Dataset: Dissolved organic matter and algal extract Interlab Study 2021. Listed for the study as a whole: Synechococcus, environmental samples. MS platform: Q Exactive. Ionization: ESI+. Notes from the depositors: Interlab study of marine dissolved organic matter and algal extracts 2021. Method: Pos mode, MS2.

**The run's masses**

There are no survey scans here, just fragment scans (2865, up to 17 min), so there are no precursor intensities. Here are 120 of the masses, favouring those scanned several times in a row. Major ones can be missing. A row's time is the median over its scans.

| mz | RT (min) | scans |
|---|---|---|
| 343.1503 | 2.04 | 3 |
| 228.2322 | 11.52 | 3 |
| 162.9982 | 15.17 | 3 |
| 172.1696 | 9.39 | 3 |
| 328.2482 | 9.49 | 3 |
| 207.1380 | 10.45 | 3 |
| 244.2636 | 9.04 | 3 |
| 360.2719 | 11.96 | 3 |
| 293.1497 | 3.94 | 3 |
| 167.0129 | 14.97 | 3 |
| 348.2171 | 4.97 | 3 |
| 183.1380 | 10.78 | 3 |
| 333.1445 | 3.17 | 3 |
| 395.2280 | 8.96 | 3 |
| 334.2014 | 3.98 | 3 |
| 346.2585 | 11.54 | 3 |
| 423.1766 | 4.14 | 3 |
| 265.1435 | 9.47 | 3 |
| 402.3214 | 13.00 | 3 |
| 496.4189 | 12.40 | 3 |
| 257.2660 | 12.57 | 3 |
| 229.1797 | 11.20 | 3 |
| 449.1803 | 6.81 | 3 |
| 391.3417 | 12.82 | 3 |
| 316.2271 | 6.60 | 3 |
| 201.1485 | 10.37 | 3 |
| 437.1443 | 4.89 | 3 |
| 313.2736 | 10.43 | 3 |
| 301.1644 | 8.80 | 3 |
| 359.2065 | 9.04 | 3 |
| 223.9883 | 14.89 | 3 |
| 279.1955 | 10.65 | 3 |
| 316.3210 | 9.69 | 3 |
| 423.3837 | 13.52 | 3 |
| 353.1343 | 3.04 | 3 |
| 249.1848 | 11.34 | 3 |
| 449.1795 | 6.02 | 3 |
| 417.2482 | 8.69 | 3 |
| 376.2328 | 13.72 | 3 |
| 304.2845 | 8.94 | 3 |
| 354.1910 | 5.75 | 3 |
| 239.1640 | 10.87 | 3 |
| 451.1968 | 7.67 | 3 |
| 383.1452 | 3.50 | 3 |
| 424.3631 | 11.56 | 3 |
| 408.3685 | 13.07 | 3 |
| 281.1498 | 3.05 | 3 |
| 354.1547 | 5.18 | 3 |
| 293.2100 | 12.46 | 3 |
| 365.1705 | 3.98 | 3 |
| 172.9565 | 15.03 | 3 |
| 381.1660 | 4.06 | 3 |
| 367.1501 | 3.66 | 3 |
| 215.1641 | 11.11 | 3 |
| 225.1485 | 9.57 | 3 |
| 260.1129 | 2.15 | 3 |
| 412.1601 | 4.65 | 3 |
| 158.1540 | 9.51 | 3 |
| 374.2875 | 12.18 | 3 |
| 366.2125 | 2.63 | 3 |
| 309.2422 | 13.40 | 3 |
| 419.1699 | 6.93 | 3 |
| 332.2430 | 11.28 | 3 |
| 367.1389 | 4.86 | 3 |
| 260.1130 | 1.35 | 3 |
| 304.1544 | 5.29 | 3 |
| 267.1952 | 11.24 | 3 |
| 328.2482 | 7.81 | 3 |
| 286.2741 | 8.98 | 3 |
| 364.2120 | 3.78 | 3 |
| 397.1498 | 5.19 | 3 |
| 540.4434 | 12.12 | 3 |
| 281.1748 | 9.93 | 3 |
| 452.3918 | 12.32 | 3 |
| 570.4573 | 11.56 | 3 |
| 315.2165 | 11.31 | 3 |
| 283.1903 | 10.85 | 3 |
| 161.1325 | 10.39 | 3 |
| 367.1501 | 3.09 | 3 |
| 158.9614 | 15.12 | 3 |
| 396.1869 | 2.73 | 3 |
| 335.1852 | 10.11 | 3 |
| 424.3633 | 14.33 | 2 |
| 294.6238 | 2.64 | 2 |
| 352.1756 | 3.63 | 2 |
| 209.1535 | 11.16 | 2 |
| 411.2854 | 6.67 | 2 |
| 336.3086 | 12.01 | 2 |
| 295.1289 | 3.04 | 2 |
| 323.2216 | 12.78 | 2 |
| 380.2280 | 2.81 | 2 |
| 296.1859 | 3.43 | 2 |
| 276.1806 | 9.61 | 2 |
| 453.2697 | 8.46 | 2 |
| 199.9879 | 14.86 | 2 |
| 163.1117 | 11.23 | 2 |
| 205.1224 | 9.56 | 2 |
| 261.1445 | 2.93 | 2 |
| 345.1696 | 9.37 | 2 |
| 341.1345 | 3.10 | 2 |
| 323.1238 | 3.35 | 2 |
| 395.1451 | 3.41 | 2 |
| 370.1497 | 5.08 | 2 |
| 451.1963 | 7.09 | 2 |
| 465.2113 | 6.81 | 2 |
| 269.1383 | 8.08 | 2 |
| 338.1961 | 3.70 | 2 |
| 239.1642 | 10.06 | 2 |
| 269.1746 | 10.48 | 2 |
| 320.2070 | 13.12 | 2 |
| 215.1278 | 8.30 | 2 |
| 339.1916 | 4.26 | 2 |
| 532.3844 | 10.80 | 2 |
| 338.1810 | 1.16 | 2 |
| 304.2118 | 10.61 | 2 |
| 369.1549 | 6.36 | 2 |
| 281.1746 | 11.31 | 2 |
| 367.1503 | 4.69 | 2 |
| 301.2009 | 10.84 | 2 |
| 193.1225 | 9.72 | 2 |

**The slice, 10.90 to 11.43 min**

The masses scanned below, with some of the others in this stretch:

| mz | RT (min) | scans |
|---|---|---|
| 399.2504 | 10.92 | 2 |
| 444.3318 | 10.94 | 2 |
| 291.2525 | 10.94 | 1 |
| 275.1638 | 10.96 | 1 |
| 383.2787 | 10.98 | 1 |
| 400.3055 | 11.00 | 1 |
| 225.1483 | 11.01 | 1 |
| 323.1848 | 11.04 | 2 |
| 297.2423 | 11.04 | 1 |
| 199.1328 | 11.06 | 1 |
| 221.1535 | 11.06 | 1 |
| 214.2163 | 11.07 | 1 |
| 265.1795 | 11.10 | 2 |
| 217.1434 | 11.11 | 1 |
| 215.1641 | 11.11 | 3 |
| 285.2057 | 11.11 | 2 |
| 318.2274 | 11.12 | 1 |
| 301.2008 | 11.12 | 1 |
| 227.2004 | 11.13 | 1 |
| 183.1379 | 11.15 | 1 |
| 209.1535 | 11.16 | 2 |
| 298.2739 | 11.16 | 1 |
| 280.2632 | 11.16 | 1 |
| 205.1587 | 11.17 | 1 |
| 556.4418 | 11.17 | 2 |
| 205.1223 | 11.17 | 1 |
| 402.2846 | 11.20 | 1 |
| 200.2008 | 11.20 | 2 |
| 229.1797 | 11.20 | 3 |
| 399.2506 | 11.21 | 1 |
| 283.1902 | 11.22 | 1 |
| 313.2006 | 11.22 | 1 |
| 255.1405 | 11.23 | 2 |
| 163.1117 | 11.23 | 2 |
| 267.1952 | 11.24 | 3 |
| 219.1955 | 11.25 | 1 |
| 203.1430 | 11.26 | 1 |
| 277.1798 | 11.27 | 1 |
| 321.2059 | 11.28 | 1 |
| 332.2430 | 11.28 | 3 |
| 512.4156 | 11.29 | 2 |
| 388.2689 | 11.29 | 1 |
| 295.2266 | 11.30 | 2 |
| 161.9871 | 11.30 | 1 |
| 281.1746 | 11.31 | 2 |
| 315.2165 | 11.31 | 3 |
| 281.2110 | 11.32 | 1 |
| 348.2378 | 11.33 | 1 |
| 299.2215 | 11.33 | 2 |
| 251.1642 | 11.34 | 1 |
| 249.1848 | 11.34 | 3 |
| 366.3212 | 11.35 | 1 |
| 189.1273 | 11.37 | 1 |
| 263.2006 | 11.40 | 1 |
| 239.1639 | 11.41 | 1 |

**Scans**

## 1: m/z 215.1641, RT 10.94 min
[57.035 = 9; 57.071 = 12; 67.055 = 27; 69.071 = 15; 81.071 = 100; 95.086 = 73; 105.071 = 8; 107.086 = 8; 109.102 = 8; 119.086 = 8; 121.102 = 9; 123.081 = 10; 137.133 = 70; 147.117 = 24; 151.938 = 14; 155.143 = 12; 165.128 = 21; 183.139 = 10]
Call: Ion C12H23O3+, likely [M+H]+ of C12H22O3; structure open. Confidence 0.94.
Annotated peaks:
- 57.035: C3H5O+
- 57.071: C4H9+
- 67.055: C5H7+
- 69.071: C5H9+
- 81.071: C6H9+
- 95.086: C7H11+
- 105.071: C8H9+
- 107.086: C8H11+
- 109.102: C8H13+
- 119.086: C9H11+
- 137.133: C10H17+ (loss of C2H6O3)
- 147.117: C11H15+
- 155.143: C10H19O+ (loss of C2H4O2)
- 165.128: C11H17O+
- 183.139: C11H19O2+ (loss of CH4O)

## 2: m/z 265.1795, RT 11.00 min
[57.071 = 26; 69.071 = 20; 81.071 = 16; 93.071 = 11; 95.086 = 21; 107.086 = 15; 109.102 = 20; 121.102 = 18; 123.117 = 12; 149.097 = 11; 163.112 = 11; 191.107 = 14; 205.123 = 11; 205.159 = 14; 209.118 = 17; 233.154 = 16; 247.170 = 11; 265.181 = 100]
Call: Composition C16H25O3+; not identified further. Confidence 0.99.
Annotated peaks:
- 57.071: C4H9+
- 69.071: C5H9+
- 81.071: C6H9+
- 93.071: C7H9+
- 95.086: C7H11+
- 107.086: C8H11+
- 109.102: C8H13+
- 123.117: C9H15+
- 149.097: C10H13O+
- 163.112: C11H15O+
- 191.107: C12H15O2+ (loss of C4H10O)
- 205.123: C13H17O2+ (loss of C3H8O)
- 205.159: C14H21O+ (loss of C2H4O2)
- 209.118: C12H17O3+ (loss of C4H8)
- 247.170: C16H23O2+ (loss of H2O)
- 265.181: C16H25O3+ precursor

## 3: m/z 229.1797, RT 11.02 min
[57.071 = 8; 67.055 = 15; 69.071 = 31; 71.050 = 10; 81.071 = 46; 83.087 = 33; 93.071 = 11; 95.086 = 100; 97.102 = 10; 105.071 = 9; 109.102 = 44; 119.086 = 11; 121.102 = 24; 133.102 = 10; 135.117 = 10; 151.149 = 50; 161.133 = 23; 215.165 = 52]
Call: Ion C13H25O3+, likely [M+H]+ of C13H24O3; structure open. Confidence 0.98. Class: Fatty Acyls.
Annotated peaks:
- 57.071: C4H9+
- 67.055: C5H7+
- 69.071: C5H9+
- 71.050: C4H7O+
- 81.071: C6H9+
- 83.087: C6H11+
- 93.071: C7H9+
- 95.086: C7H11+
- 97.102: C7H13+
- 105.071: C8H9+
- 109.102: C8H13+
- 119.086: C9H11+
- 135.117: C10H15+
- 151.149: C11H19+ (loss of C2H6O3)
- 161.133: C12H17+
- 215.165: C12H23O3+ (loss of CH2)

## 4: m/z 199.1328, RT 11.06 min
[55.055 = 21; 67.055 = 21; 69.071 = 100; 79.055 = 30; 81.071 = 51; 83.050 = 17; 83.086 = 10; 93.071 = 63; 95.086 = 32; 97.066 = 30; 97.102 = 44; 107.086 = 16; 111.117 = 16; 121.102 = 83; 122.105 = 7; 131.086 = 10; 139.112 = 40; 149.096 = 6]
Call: Composition C11H19O3+; not identified further. Confidence 1.00.
Annotated peaks:
- 55.055: C4H7+
- 67.055: C5H7+
- 69.071: C5H9+
- 79.055: C6H7+
- 81.071: C6H9+
- 83.050: C5H7O+
- 83.086: C6H11+
- 93.071: C7H9+
- 95.086: C7H11+
- 97.066: C6H9O+
- 97.102: C7H13+
- 107.086: C8H11+ (loss of C3H8O3)
- 111.117: C8H15+ (loss of C3H4O3)
- 131.086: C10H11+
- 139.112: C9H15O+ (loss of C2H4O2)
- 149.096: C10H13O+

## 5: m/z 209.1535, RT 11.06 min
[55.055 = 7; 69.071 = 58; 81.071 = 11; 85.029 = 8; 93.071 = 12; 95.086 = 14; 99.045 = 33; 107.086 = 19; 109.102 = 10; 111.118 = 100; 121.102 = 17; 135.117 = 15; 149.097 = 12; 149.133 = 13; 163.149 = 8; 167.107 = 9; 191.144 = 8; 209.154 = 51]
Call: Composition C13H21O2+; not identified further. Confidence 1.00.
Annotated peaks:
- 55.055: C4H7+
- 69.071: C5H9+
- 81.071: C6H9+
- 85.029: C4H5O2+
- 93.071: C7H9+
- 95.086: C7H11+
- 99.045: C5H7O2+
- 107.086: C8H11+
- 109.102: C8H13+
- 111.118: C8H15+ (loss of C5H6O2)
- 135.117: C10H15+ (loss of C3H6O2)
- 149.097: C10H13O+ (loss of C3H8O)
- 149.133: C11H17+ (loss of C2H4O2)
- 163.149: C12H19+ (loss of CH2O2)
- 167.107: C10H15O2+ (loss of C3H6)
- 191.144: C13H19O+ (loss of H2O)
- 209.154: C13H21O2+ precursor

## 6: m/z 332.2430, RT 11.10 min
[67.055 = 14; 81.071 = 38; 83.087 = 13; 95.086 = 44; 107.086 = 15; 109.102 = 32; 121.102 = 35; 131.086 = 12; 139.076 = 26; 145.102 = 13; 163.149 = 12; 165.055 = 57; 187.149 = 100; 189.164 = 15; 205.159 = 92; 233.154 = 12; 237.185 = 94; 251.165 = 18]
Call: Ion C17H34NO5+, likely [M+NH4]+ of C17H30O5; structure open. Confidence 0.98.
Annotated peaks:
- 67.055: C5H7+
- 81.071: C6H9+
- 83.087: C6H11+
- 95.086: C7H11+
- 107.086: C8H11+
- 109.102: C8H13+
- 131.086: C10H11+
- 139.076: C8H11O2+
- 163.149: C12H19+
- 165.055: C9H9O3+
- 187.149: C14H19+
- 189.164: C14H21+
- 205.159: C14H21O+
- 233.154: C15H21O2+
- 237.185: C15H25O2+

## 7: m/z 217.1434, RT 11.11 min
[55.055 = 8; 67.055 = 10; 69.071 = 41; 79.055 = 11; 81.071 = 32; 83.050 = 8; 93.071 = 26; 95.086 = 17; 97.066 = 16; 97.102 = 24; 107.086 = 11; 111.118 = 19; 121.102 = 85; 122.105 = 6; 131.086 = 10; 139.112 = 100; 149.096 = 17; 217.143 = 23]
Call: Neutral formula C11H20O4 ([M+H]+); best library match 10-Methoxy-10-oxodecanoic acid, SMILES COC(=O)CCCCCCCCC(=O)O. Class: Organic acids and derivatives > Hydroxy acids and derivatives.
Annotated peaks:
- 55.055: C4H7+
- 67.055: C5H7+
- 69.071: C5H9+
- 79.055: C6H7+
- 81.071: C6H9+
- 83.050: C5H7O+
- 93.071: C7H9+
- 95.086: C7H11+
- 97.066: C6H9O+
- 97.102: C7H13+
- 107.086: C8H11+
- 111.118: C8H15+
- 131.086: C10H11+
- 139.112: C9H15O+ (loss of C2H6O3)
- 149.096: C10H13O+
- 217.143: C11H21O4+ precursor

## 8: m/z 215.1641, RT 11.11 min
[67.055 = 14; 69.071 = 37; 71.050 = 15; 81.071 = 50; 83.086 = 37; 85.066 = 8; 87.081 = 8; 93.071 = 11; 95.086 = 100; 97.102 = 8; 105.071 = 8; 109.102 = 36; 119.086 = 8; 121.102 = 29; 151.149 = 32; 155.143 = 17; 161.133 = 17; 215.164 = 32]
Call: Ion C12H23O3+, likely [M+H]+ of C12H22O3; structure open. Confidence 0.87.
Annotated peaks:
- 67.055: C5H7+
- 69.071: C5H9+
- 71.050: C4H7O+
- 81.071: C6H9+
- 83.086: C6H11+
- 85.066: C5H9O+
- 87.081: C5H11O+
- 93.071: C7H9+
- 95.086: C7H11+
- 97.102: C7H13+
- 105.071: C8H9+
- 109.102: C8H13+
- 119.086: C9H11+
- 151.149: C11H19+ (loss of CH2O2 + H2O)
- 155.143: C10H19O+ (loss of C2H4O2)
- 161.133: C12H17+ (loss of 3 H2O)
- 215.164: C12H23O3+ precursor

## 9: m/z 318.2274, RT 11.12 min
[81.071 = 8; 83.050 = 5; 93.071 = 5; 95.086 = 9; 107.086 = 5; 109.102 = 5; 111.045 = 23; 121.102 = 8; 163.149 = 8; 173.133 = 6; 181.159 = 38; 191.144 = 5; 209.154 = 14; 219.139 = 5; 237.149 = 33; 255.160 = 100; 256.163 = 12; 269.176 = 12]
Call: Ion C16H32NO5+, likely [M+NH4]+ of C16H28O5; structure open. Confidence 0.97.
Annotated peaks:
- 81.071: C6H9+
- 83.050: C5H7O+
- 93.071: C7H9+
- 95.086: C7H11+
- 107.086: C8H11+
- 109.102: C8H13+
- 111.045: C6H7O2+
- 163.149: C12H19+
- 173.133: C13H17+
- 181.159: C12H21O+
- 191.144: C13H19O+
- 209.154: C13H21O2+
- 219.139: C14H19O2+
- 237.149: C14H21O3+
- 255.160: C14H23O4+
- 269.176: C15H25O4+

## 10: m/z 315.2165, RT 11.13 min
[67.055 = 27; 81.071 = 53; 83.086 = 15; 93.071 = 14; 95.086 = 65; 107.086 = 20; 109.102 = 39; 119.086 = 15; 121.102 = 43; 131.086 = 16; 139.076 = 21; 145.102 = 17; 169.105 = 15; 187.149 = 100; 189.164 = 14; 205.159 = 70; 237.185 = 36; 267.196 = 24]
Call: Appears at about the same time as scan 6, and together they fit one molecule, C17H30O5, as [M+NH4]+ there and [M+H]+ here. The ion is then C17H31O5+.
Annotated peaks:
- 67.055: C5H7+
- 81.071: C6H9+
- 83.086: C6H11+
- 93.071: C7H9+
- 95.086: C7H11+
- 107.086: C8H11+
- 109.102: C8H13+
- 119.086: C9H11+
- 131.086: C10H11+
- 139.076: C8H11O2+
- 187.149: C14H19+
- 189.164: C14H21+
- 205.159: C14H21O+

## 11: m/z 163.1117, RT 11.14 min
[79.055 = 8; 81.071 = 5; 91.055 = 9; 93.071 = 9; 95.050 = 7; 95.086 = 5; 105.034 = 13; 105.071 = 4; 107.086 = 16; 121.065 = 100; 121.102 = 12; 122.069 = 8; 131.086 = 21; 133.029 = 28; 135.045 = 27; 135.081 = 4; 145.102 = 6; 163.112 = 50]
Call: Composition C11H15O+; not identified further. Confidence 1.00.
Annotated peaks:
- 79.055: C6H7+ (loss of C5H8O)
- 81.071: C6H9+ (loss of C5H6O)
- 91.055: C7H7+ (loss of C4H8O)
- 93.071: C7H9+ (loss of C4H6O)
- 95.050: C6H7O+ (loss of C5H8)
- 95.086: C7H11+ (loss of C4H4O)
- 105.034: C7H5O+ (loss of C4H10)
- 105.071: C8H9+ (loss of C3H6O)
- 107.086: C8H11+ (loss of C3H4O)
- 121.065: C8H9O+ (loss of C3H6)
- 131.086: C10H11+ (loss of CH4O)
- 163.112: C11H15O+ precursor

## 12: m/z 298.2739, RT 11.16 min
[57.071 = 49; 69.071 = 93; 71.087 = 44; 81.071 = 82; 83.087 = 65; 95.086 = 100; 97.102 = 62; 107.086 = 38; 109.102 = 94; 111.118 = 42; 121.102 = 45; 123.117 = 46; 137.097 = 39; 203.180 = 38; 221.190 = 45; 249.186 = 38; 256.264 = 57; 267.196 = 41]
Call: Composition C18H36NO2+; not identified further. Confidence 1.00.
Annotated peaks:
- 57.071: C4H9+
- 69.071: C5H9+
- 71.087: C5H11+
- 81.071: C6H9+
- 83.087: C6H11+
- 95.086: C7H11+
- 97.102: C7H13+
- 107.086: C8H11+
- 109.102: C8H13+
- 111.118: C8H15+
- 123.117: C9H15+
- 137.097: C9H13O+
- 203.180: C15H23+
- 221.190: C15H25O+

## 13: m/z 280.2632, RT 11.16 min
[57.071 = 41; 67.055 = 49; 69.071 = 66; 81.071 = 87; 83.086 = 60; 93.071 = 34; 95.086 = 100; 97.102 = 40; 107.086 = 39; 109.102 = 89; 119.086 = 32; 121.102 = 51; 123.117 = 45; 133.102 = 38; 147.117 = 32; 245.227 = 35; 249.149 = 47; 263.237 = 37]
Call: Composition C18H34NO+; not identified further. Confidence 1.00. Class: Fatty Acyls.
Annotated peaks:
- 57.071: C4H9+
- 67.055: C5H7+
- 69.071: C5H9+
- 81.071: C6H9+
- 83.086: C6H11+
- 93.071: C7H9+
- 95.086: C7H11+
- 97.102: C7H13+
- 107.086: C8H11+
- 109.102: C8H13+
- 119.086: C9H11+
- 123.117: C9H15+
- 147.117: C11H15+

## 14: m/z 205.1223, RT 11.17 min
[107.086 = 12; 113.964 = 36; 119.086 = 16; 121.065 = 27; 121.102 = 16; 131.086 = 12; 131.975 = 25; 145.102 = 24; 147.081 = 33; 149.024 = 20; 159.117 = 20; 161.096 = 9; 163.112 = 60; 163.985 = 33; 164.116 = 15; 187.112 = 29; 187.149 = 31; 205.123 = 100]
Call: Composition C13H17O2+; not identified further. Confidence 0.99.
Annotated peaks:
- 107.086: C8H11+ (loss of C5H6O2)
- 119.086: C9H11+ (loss of C4H6O2)
- 121.065: C8H9O+ (loss of C5H8O)
- 131.086: C10H11+ (loss of C3H6O2)
- 147.081: C10H11O+ (loss of C3H6O)
- 159.117: C12H15+ (loss of CH2O2)
- 161.096: C11H13O+ (loss of C2H4O)
- 163.112: C11H15O+ (loss of C2H2O)
- 187.112: C13H15O+ (loss of H2O)
- 205.123: C13H17O2+ precursor

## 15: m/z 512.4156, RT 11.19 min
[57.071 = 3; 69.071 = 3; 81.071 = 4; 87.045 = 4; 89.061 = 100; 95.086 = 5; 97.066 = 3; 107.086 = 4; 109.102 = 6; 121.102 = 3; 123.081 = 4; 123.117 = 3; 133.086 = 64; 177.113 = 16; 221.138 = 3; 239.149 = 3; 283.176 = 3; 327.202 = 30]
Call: Ion C26H58NO8+, likely [M+NH4]+ of C26H54O8; structure open. Confidence 0.92.
Annotated peaks:
- 89.061: C4H9O2+
- 95.086: C7H11+
- 107.086: C8H11+
- 109.102: C8H13+
- 177.113: C8H17O4+

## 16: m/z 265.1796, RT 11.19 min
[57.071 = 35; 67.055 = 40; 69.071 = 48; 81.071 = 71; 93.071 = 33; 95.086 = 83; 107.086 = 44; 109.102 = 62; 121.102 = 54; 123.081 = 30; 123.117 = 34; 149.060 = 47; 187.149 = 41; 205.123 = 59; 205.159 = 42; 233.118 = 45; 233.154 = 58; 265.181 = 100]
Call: Composition C16H25O3+; not identified further. Confidence 1.00.
Annotated peaks:
- 57.071: C4H9+
- 67.055: C5H7+
- 69.071: C5H9+
- 81.071: C6H9+
- 93.071: C7H9+
- 95.086: C7H11+
- 107.086: C8H11+
- 109.102: C8H13+
- 123.117: C9H15+
- 149.060: C9H9O2+
- 187.149: C14H19+ (loss of C2H6O3)
- 205.123: C13H17O2+ (loss of C3H8O)
- 205.159: C14H21O+ (loss of C2H4O2)
- 233.154: C15H21O2+ (loss of CH4O)
- 265.181: C16H25O3+ precursor

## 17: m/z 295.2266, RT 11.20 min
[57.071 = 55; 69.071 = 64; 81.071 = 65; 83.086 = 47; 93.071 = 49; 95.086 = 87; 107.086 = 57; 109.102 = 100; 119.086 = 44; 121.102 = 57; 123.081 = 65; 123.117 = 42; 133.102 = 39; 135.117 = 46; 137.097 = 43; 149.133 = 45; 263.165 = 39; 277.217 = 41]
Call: Composition C18H31O3+; not identified further. Confidence 1.00.
Annotated peaks:
- 57.071: C4H9+
- 69.071: C5H9+
- 81.071: C6H9+
- 83.086: C6H11+
- 93.071: C7H9+
- 95.086: C7H11+
- 107.086: C8H11+
- 109.102: C8H13+
- 119.086: C9H11+
- 123.117: C9H15+
- 135.117: C10H15+
- 137.097: C9H13O+
- 149.133: C11H17+
- 277.217: C18H29O2+ (loss of H2O)

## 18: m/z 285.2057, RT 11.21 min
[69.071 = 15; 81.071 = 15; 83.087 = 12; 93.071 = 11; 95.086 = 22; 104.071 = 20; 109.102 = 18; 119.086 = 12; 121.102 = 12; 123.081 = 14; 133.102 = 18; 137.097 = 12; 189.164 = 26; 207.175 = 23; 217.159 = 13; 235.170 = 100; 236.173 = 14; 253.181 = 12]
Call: Ion C16H29O4+, likely [M+H]+ of C16H28O4; structure open. Confidence 0.88.
Annotated peaks:
- 69.071: C5H9+
- 81.071: C6H9+
- 83.087: C6H11+
- 93.071: C7H9+
- 95.086: C7H11+
- 109.102: C8H13+
- 119.086: C9H11+
- 137.097: C9H13O+
- 189.164: C14H21+
- 207.175: C14H23O+ (loss of C2H6O3)
- 217.159: C15H21O+
- 235.170: C15H23O2+
- 253.181: C15H25O3+ (loss of CH4O)

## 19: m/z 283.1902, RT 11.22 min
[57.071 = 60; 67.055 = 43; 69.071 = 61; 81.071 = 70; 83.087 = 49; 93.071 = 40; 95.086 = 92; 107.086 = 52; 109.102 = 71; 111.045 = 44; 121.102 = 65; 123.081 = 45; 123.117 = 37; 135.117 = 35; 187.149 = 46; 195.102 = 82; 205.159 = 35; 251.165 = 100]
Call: Composition C16H27O4+; not identified further. Confidence 0.96.
Annotated peaks:
- 57.071: C4H9+
- 67.055: C5H7+
- 69.071: C5H9+
- 81.071: C6H9+
- 83.087: C6H11+
- 93.071: C7H9+
- 95.086: C7H11+
- 107.086: C8H11+
- 109.102: C8H13+
- 111.045: C6H7O2+
- 123.117: C9H15+
- 135.117: C10H15+
- 187.149: C14H19+
- 195.102: C11H15O3+ (loss of C5H12O)
- 205.159: C14H21O+ (loss of C2H6O3)
- 251.165: C15H23O3+ (loss of CH4O)

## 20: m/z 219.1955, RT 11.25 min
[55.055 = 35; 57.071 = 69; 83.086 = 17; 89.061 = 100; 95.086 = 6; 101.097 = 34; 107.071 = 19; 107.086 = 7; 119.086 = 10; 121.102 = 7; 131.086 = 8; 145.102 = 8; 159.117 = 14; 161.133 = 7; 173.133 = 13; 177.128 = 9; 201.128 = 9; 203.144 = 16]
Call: Composition C12H27O3+; not identified further. Confidence 0.93.
Annotated peaks:
- 55.055: C4H7+
- 57.071: C4H9+
- 83.086: C6H11+
- 95.086: C7H11+
- 101.097: C6H13O+
- 107.071: C4H11O3+
- 107.086: C8H11+
Candidates for C12H26O3 [M+H]+, with the chance of each:
- 1-[2-(2-butoxyethoxy)ethoxy]butane, CCCCOCCOCCOCCCC: 0.12
- something else: 0.88

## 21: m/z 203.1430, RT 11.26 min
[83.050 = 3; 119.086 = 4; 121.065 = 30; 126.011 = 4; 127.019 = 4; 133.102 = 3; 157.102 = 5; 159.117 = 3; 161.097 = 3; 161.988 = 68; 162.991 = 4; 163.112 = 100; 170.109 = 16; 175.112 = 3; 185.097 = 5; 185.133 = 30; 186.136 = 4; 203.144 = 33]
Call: Composition C14H19O+; not identified further. May be an in-source fragment. Confidence 0.97.
Annotated peaks:
- 121.065: C8H9O+ (loss of C6H10)
- 157.102: C12H13+ (loss of C2H6O)
- 163.112: C11H15O+ (loss of C3H4)
- 170.109: C13H14+•
- 185.133: C14H17+ (loss of H2O)
- 203.144: C14H19O+ precursor

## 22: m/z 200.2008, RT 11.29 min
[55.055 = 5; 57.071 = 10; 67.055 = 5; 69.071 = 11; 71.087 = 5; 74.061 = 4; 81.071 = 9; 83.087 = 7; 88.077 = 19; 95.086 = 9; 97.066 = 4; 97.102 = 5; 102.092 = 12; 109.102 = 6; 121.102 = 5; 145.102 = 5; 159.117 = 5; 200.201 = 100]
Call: Composition C12H26NO+; not identified further. Confidence 1.00.
Annotated peaks:
- 55.055: C4H7+
- 57.071: C4H9+
- 67.055: C5H7+
- 69.071: C5H9+
- 71.087: C5H11+
- 81.071: C6H9+
- 83.087: C6H11+
- 95.086: C7H11+
- 97.066: C6H9O+
- 97.102: C7H13+
- 109.102: C8H13+
- 200.201: C12H26NO+ precursor

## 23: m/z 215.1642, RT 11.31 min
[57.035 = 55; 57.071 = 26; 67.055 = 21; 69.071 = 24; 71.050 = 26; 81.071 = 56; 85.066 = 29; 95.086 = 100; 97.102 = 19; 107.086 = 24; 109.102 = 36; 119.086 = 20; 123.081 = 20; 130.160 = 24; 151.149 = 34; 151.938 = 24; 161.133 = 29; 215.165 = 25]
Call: Ion C12H23O3+, likely [M+H]+ of C12H22O3; structure open. Confidence 0.96.
Annotated peaks:
- 57.035: C3H5O+
- 57.071: C4H9+
- 67.055: C5H7+
- 69.071: C5H9+
- 71.050: C4H7O+
- 81.071: C6H9+
- 85.066: C5H9O+
- 95.086: C7H11+
- 97.102: C7H13+
- 107.086: C8H11+
- 109.102: C8H13+
- 119.086: C9H11+
- 151.149: C11H19+ (loss of CH2O2 + H2O)
- 161.133: C12H17+ (loss of 3 H2O)
- 215.165: C12H23O3+ precursor
Candidates for C12H22O3 [M+H]+, with the chance of each:
- 10-oxododecanoic acid, CCC(=O)CCCCCCCCC(=O)O: 0.25
- something else: 0.75

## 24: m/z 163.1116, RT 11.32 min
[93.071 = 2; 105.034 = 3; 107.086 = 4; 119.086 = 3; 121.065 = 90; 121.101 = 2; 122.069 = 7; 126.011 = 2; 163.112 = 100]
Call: Composition C11H15O+; not identified further. Confidence 1.00.
Annotated peaks:
- 121.065: C8H9O+ (loss of C3H6)
- 163.112: C11H15O+ precursor

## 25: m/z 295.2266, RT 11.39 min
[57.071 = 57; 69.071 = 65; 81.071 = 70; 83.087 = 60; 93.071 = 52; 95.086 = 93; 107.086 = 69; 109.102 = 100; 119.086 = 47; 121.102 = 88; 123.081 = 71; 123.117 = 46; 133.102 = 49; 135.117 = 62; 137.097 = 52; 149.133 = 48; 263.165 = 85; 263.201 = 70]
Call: Composition C18H31O3+; not identified further. Confidence 1.00.
Annotated peaks:
- 57.071: C4H9+
- 69.071: C5H9+
- 81.071: C6H9+
- 83.087: C6H11+
- 93.071: C7H9+
- 95.086: C7H11+
- 107.086: C8H11+
- 109.102: C8H13+
- 119.086: C9H11+
- 123.117: C9H15+
- 135.117: C10H15+
- 137.097: C9H13O+
- 149.133: C11H17+

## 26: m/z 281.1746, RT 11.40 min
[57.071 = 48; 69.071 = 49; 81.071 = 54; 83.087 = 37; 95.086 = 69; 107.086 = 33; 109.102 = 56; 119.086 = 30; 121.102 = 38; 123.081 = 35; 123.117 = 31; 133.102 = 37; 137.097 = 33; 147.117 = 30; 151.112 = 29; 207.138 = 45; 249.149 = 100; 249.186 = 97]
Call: Composition C16H25O4+; not identified further. Confidence 1.00.
Annotated peaks:
- 57.071: C4H9+
- 69.071: C5H9+
- 81.071: C6H9+
- 83.087: C6H11+
- 95.086: C7H11+
- 107.086: C8H11+
- 109.102: C8H13+
- 119.086: C9H11+
- 123.117: C9H15+
- 137.097: C9H13O+
- 147.117: C11H15+
- 151.112: C10H15O+
- 207.138: C13H19O2+ (loss of C3H6O2)
- 249.149: C15H21O3+ (loss of CH4O)

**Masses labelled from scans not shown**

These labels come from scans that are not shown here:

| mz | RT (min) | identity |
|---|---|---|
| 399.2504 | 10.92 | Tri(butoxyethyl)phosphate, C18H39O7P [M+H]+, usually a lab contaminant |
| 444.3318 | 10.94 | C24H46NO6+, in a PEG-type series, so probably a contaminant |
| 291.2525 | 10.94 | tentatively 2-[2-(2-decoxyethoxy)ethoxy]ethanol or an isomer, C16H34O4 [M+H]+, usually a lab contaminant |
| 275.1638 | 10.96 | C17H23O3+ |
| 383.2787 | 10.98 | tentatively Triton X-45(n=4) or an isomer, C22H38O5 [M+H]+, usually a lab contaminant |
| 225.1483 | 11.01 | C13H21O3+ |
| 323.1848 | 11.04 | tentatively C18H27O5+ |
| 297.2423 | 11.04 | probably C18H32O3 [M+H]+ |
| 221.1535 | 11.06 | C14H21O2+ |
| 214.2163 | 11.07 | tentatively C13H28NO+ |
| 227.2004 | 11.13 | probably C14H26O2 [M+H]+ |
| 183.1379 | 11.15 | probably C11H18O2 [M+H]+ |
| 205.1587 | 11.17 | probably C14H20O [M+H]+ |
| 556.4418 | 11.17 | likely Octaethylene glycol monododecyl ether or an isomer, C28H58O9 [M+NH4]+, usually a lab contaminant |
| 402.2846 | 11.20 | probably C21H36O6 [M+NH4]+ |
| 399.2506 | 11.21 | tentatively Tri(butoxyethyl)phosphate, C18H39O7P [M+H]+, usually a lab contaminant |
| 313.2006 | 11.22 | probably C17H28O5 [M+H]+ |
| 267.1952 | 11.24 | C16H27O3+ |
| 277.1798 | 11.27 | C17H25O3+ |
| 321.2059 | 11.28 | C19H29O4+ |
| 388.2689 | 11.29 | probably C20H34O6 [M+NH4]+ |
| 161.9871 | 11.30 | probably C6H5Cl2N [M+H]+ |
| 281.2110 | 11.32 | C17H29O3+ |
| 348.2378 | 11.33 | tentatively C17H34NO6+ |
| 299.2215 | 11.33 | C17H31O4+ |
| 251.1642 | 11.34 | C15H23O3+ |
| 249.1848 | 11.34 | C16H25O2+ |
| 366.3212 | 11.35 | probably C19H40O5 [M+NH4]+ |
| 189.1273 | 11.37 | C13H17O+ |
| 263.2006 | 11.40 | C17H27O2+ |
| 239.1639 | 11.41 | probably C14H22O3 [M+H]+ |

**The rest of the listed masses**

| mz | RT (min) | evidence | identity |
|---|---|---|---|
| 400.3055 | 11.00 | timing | probably [M+NH4]+ of the molecule that gives 383.2787 (tentatively Triton X-45(n=4) or an isomer), usually a lab contaminant |
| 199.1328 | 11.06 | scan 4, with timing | probably [M+H-H2O]+ of the molecule that gives 217.1434 (putatively 10-Methoxy-10-oxodecanoic acid), usually a lab contaminant |
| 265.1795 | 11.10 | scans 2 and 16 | C16H25O3+ |
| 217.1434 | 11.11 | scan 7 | putatively 10-Methoxy-10-oxodecanoic acid, C11H20O4 [M+H]+, usually a lab contaminant |
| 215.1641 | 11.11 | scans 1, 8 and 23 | probably C12H22O3 [M+H]+ |
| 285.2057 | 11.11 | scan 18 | probably C16H28O4 [M+H]+ |
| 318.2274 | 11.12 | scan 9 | probably C16H28O5 [M+NH4]+ |
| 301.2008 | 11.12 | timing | probably [M+H]+ of the molecule that gives 318.2274 (C16H28O5) |
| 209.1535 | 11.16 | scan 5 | C13H21O2+ |
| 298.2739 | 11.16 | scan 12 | C18H36NO2+ |
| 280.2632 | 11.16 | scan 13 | C18H34NO+ |
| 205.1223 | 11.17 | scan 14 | C13H17O2+ |
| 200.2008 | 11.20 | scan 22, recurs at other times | C12H26NO+ (perhaps background, or a peak's tail) |
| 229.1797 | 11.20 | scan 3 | probably C13H24O3 [M+H]+ |
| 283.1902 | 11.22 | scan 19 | C16H27O4+ |
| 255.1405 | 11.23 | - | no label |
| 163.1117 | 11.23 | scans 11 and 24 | C11H15O+ |
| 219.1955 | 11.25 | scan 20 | C12H27O3+ |
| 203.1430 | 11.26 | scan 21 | C14H19O+ |
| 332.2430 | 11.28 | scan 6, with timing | probably [M+NH4]+ of the molecule that gives 315.2165 (C17H30O5) |
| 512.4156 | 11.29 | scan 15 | probably C26H54O8 [M+NH4]+ |
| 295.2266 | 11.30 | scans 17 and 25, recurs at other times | C18H31O3+ (perhaps background, or a peak's tail) |
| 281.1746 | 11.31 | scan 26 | C16H25O4+ |
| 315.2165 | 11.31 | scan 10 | probably C17H30O5 [M+H]+ |

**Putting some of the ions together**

- At 10.98 min, 2 masses probably come from one molecule, tentatively Triton X-45(n=4) or an isomer (C22H38O5), usually a lab contaminant: 383.2787 [M+H]+ and 400.3055 [M+NH4]+.
- At 11.11 min, 2 masses probably come from one molecule, putatively 10-Methoxy-10-oxodecanoic acid (C11H20O4), usually a lab contaminant: 217.1434 [M+H]+ and 199.1328 [M+H-H2O]+.
- At 11.12 min, 2 masses probably come from one molecule, C16H28O5: 318.2274 [M+NH4]+ and 301.2008 [M+H]+.
- At 11.31 min, 2 masses probably come from one molecule, C17H30O5: 315.2165 [M+H]+ and 332.2430 [M+NH4]+.